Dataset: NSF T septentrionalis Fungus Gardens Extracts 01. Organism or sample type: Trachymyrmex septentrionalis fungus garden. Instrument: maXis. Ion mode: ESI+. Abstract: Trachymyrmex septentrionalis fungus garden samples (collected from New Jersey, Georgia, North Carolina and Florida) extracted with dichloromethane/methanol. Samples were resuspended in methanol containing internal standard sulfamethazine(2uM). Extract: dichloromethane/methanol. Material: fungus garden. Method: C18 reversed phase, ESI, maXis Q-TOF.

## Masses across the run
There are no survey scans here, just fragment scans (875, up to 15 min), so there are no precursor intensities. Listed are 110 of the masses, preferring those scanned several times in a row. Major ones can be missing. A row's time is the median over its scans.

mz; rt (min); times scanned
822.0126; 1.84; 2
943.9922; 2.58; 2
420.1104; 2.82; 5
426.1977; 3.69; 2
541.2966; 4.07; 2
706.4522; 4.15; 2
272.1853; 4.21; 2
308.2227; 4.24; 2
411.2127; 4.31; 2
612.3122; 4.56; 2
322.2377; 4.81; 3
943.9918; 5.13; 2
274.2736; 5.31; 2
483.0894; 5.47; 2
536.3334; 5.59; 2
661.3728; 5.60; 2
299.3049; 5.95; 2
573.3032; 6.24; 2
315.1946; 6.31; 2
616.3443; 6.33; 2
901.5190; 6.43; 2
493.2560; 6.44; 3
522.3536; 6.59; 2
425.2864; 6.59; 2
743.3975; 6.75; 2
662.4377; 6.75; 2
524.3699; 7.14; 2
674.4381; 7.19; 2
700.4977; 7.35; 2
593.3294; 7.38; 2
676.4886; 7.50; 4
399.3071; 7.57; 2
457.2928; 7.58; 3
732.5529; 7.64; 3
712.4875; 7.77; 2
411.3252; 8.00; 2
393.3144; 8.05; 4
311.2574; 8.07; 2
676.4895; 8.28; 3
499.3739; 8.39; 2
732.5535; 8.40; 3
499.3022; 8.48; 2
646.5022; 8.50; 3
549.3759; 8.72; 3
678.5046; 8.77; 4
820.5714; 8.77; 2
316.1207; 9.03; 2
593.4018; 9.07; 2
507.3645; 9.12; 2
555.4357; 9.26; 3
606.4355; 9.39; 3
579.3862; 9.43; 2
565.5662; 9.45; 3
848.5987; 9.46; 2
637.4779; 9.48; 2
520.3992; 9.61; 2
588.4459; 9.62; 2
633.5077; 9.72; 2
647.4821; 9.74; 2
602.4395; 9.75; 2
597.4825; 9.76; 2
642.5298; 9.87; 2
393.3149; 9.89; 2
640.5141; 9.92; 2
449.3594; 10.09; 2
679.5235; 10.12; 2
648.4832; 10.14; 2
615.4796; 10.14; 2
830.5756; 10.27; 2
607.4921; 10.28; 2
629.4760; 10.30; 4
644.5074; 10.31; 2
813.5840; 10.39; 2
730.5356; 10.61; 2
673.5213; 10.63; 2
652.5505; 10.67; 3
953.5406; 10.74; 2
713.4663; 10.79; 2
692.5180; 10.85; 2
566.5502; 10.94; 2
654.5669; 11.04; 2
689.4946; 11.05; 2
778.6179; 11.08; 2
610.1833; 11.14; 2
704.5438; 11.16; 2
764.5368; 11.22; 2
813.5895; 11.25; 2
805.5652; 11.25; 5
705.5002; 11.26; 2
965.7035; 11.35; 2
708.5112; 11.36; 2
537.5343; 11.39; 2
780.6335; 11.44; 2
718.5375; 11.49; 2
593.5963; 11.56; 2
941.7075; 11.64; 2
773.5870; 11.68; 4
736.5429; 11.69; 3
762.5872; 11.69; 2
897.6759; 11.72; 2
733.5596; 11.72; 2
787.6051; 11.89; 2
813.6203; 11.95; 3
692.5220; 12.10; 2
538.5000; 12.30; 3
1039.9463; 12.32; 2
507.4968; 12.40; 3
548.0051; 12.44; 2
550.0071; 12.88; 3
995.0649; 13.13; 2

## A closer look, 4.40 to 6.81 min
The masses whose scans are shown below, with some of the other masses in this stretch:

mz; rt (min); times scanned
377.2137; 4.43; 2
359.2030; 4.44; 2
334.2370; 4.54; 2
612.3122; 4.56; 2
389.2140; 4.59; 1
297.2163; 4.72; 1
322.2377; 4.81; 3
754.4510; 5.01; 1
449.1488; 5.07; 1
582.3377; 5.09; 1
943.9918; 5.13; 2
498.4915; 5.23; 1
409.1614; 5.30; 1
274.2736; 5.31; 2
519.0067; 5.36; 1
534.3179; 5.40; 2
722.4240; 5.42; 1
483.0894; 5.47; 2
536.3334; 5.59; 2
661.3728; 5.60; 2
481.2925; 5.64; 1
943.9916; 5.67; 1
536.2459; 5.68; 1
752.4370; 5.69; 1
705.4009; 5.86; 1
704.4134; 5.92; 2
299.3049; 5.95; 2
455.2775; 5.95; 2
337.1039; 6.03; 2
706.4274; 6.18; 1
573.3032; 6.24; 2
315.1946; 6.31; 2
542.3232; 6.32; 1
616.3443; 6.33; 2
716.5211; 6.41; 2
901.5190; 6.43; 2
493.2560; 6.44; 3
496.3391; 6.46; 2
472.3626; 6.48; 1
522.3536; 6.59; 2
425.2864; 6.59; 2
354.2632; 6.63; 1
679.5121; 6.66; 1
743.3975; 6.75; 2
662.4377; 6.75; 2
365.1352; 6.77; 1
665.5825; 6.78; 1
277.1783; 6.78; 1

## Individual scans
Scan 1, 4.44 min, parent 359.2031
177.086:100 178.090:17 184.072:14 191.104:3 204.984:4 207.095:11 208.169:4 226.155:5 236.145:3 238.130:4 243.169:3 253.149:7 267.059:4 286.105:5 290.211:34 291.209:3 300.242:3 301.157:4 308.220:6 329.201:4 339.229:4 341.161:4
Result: [M+H-H2O]+ of C14H28N6O6; best candidate, uncertain: COCN(CO)c1nc(N(COC)COC)nc(N(COC)COC)n1. Another ion of the same compound would help confirm this.

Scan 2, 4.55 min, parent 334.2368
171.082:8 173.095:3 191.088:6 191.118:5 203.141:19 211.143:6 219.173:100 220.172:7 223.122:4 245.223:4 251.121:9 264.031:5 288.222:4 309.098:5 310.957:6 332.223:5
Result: Tentative composition C20H32NO3+. This scan alone may not settle the call.

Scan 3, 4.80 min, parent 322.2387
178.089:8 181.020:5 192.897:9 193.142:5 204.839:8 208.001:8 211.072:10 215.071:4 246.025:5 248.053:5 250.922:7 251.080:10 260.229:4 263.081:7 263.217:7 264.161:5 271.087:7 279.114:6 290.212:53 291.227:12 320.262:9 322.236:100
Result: Tentative composition C19H32NO3+. This scan alone may not settle the call.

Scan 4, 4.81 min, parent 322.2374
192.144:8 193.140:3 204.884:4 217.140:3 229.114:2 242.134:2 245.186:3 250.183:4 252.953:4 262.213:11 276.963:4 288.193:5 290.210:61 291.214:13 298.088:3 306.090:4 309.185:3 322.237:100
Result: The ion is C19H32NO3+. This scan alone may not settle the call.

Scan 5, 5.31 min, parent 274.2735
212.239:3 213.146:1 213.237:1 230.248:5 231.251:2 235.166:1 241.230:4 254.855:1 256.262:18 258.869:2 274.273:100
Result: The ion is C16H36NO2+. This scan alone may not settle the call.

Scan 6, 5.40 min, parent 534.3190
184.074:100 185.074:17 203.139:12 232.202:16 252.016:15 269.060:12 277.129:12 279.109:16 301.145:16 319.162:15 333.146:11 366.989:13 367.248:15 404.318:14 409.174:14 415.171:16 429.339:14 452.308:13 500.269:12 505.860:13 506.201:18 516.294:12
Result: Assigned product ions: 367.248 C21H35O5+, 333.146 C15H26O6P+, 184.074 C5H15NO4P+. Tentative composition C26H49NO8P+.

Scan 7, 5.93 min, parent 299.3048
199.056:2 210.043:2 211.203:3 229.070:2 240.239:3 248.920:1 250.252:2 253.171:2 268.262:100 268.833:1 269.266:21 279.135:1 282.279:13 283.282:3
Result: Fragments: 282.279 C18H36NO+, 268.262 C17H34NO+. Tentatively N-[3-(methylamino)propyl]tetradecanamide, CCCCCCCCCCCCCC(=O)NCCCNC or a related isomer (C18H38N2O, [M+H]+).

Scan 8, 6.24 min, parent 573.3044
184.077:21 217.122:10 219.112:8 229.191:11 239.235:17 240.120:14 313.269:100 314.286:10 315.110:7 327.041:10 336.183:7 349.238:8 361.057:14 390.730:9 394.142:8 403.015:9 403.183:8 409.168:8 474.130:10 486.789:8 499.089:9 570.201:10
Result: Tentative composition C25H50O12P+. This scan alone may not settle the call. Much of the strong signal is not assigned to this ion.

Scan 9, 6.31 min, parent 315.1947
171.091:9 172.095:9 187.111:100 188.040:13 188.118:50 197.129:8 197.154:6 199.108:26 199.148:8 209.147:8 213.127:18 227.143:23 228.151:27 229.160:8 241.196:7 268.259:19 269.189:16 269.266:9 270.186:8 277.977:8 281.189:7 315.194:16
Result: Fragment formulas: 227.143 C16H19O+, 213.127 C15H17O+, 187.111 C13H15O+. Tentatively CC(C)c1ccc2c(c1)C(=O)CC1C(C)(C(=O)O)CCCC21C or a related isomer (C20H26O3, [M+H]+).
Ranked candidates for C20H26O3 [M+H]+:
  CC(C)c1ccc2c(c1)C(=O)CC1C(C)(C(=O)O)CCCC21C 43%
  CC(C)c1ccc2c(c1)C(=O)CC1C(C)(OC=O)CCCC21C 8%
  other 49%

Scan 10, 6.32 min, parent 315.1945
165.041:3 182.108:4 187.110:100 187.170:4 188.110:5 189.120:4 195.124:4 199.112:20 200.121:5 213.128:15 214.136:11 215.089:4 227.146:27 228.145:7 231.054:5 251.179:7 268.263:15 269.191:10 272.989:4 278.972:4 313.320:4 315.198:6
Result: Assigned ions: 269.191 C19H25O+, 213.128 C15H17O+, 199.112 C14H15O+. The ion is C20H27O3+.

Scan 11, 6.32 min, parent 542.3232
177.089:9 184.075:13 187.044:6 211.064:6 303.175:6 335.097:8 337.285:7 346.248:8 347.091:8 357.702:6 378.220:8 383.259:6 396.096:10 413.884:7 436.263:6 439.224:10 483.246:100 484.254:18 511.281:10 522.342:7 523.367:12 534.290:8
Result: Likely formula C26H50NO7P ([M+Na]+, ion C26H50NNaO7P+). Likely class: Glycerophospholipids. This scan alone may not settle the call.

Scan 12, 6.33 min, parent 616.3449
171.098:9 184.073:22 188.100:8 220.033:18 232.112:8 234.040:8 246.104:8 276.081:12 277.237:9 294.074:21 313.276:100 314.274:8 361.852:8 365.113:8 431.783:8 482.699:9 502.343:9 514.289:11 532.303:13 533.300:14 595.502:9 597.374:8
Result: Likely formula C27H54NO12P ([M+H]+, ion C27H55NO12P+). Likely class: Glycerophospholipids. This scan alone may not settle the call.
Ranked candidates for C27H54NO12P [M+H]+:
  CCCCCCCCCCCCCCCC(=O)OCC(O)COP(=O)(O)OCCNCC1(O)OCC(O)C(O)C1O 37%
  CCCCCCCCCCCCCCCC(=O)OC(CO)COP(=O)(O)OCCNCC1(O)OCC(O)C(O)C1O 12%
  other 51%

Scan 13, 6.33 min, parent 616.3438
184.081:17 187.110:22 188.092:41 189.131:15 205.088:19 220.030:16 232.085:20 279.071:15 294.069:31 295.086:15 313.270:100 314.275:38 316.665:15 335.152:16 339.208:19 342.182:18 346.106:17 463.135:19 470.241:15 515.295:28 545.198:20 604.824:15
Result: Tentative composition C27H55NO12P+. This scan alone may not settle the call.

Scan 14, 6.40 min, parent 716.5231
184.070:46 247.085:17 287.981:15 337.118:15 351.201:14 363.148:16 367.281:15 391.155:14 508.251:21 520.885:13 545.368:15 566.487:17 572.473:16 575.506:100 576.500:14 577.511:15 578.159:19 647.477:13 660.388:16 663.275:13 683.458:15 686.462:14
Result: Tentative composition C39H75NO8P+.

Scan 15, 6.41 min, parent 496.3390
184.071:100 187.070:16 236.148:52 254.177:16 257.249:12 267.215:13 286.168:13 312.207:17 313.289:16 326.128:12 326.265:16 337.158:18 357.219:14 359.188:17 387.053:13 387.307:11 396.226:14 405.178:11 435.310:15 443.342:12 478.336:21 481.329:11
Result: Tentative composition C24H51NO7P+.

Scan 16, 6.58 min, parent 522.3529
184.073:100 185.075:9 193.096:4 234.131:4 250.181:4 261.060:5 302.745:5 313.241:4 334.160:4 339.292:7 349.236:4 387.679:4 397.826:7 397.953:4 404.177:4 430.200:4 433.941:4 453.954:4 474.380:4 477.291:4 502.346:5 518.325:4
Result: Tentative composition C26H53NO7P+. Likely class: Glycerophospholipids.

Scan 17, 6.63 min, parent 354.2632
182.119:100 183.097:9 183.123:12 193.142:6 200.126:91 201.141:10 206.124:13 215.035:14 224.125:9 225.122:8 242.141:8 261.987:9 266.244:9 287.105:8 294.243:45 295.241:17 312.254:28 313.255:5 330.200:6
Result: Tentative composition C20H36NO4+. This scan alone may not settle the call.

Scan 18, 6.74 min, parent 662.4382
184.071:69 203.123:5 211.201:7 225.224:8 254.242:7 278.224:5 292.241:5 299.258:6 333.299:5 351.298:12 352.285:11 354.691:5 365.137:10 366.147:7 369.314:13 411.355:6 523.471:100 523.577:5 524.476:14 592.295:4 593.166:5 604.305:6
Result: Assigned product ions: 523.471 C33H63O4+, 365.137 C15H26O8P+, 352.285 C21H38NO3+, 333.299 C19H41O4+, 299.258 C18H35O3+. Likely formula C34H66NO10P ([M+H-H2O]+, ion C34H65NO9P+). Likely class: Glycerophospholipids.

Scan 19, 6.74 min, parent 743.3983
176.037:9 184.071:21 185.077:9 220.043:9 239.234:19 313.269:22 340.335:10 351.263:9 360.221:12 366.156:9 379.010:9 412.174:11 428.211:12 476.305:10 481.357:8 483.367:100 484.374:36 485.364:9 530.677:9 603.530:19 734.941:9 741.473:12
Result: Probably PI 25:1;O2, C34H63O15P, as [M+H]+. This scan alone may not settle the call.

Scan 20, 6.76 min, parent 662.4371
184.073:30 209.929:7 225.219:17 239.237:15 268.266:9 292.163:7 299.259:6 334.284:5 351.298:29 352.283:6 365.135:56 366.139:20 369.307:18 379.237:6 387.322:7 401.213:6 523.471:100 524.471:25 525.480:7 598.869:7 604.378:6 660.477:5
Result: Tentative composition C34H65NO9P+. This scan alone may not settle the call.

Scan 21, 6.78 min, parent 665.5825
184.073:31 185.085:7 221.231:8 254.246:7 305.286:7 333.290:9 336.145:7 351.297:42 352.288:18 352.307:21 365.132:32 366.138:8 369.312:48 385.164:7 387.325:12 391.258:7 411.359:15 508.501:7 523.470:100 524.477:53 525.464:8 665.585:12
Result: Ranked ion formulas (unconfirmed): C40H77N2O5+ 0.74. If C40H77N2O5+: fragments: 523.470 C33H63O4+, 411.359 C24H47N2O3+, 369.312 C21H41N2O3+.

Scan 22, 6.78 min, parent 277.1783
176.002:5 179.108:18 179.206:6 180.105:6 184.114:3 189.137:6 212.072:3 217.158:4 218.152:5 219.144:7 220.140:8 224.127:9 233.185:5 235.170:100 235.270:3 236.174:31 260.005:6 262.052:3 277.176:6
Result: Tentative composition C17H25O3+. This scan alone may not settle the call.

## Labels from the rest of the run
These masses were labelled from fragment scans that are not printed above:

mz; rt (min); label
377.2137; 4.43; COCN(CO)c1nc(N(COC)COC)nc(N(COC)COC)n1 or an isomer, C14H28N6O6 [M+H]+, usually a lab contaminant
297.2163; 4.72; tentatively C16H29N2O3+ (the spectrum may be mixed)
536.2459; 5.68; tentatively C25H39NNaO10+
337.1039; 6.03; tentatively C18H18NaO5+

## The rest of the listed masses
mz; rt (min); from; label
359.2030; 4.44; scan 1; tentatively COCN(CO)c1nc(N(COC)COC)nc(N(COC)COC)n1, C14H28N6O6 [M+H-H2O]+, usually a lab contaminant
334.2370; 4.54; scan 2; tentatively C20H32NO3+
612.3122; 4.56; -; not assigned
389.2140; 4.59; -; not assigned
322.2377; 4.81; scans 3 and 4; tentatively C19H32NO3+
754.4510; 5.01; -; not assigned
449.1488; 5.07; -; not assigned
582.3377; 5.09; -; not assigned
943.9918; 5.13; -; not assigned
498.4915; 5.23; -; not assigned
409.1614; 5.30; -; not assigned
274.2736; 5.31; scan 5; probably C16H36NO2+
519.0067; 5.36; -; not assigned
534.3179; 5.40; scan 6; tentatively C26H49NO8P+
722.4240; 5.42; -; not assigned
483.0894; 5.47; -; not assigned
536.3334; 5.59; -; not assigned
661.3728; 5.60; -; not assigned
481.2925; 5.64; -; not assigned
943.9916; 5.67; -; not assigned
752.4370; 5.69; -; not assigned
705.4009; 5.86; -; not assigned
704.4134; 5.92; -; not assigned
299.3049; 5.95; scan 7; tentatively N-[3-(methylamino)propyl]tetradecanamide or an isomer, C18H38N2O [M+H]+, usually a lab contaminant
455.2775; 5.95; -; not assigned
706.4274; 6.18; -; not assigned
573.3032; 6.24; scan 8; tentatively C25H50O12P+ (the spectrum may be mixed)
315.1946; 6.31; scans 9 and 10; tentatively CC(C)c1ccc2c(c1)C(=O)CC1C(C)(C(=O)O)CCCC21C or an isomer, C20H26O3 [M+H]+
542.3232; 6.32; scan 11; probably C26H50NO7P [M+Na]+
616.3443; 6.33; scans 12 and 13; probably C27H54NO12P [M+H]+
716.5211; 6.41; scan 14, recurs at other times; tentatively C39H75NO8P+ (perhaps background, or a peak's tail)
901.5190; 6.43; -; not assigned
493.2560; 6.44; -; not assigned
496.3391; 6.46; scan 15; tentatively C24H51NO7P+
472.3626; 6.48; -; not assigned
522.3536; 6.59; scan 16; tentatively C26H53NO7P+
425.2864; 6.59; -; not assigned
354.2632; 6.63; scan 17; tentatively C20H36NO4+
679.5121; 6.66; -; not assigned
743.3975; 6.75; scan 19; likely PI 25:1;O2, C34H63O15P [M+H]+
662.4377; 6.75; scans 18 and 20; probably C34H66NO10P [M+H-H2O]+
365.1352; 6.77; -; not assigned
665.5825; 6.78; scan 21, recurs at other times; not assigned (perhaps background, or a peak's tail)
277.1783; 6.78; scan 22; tentatively C17H25O3+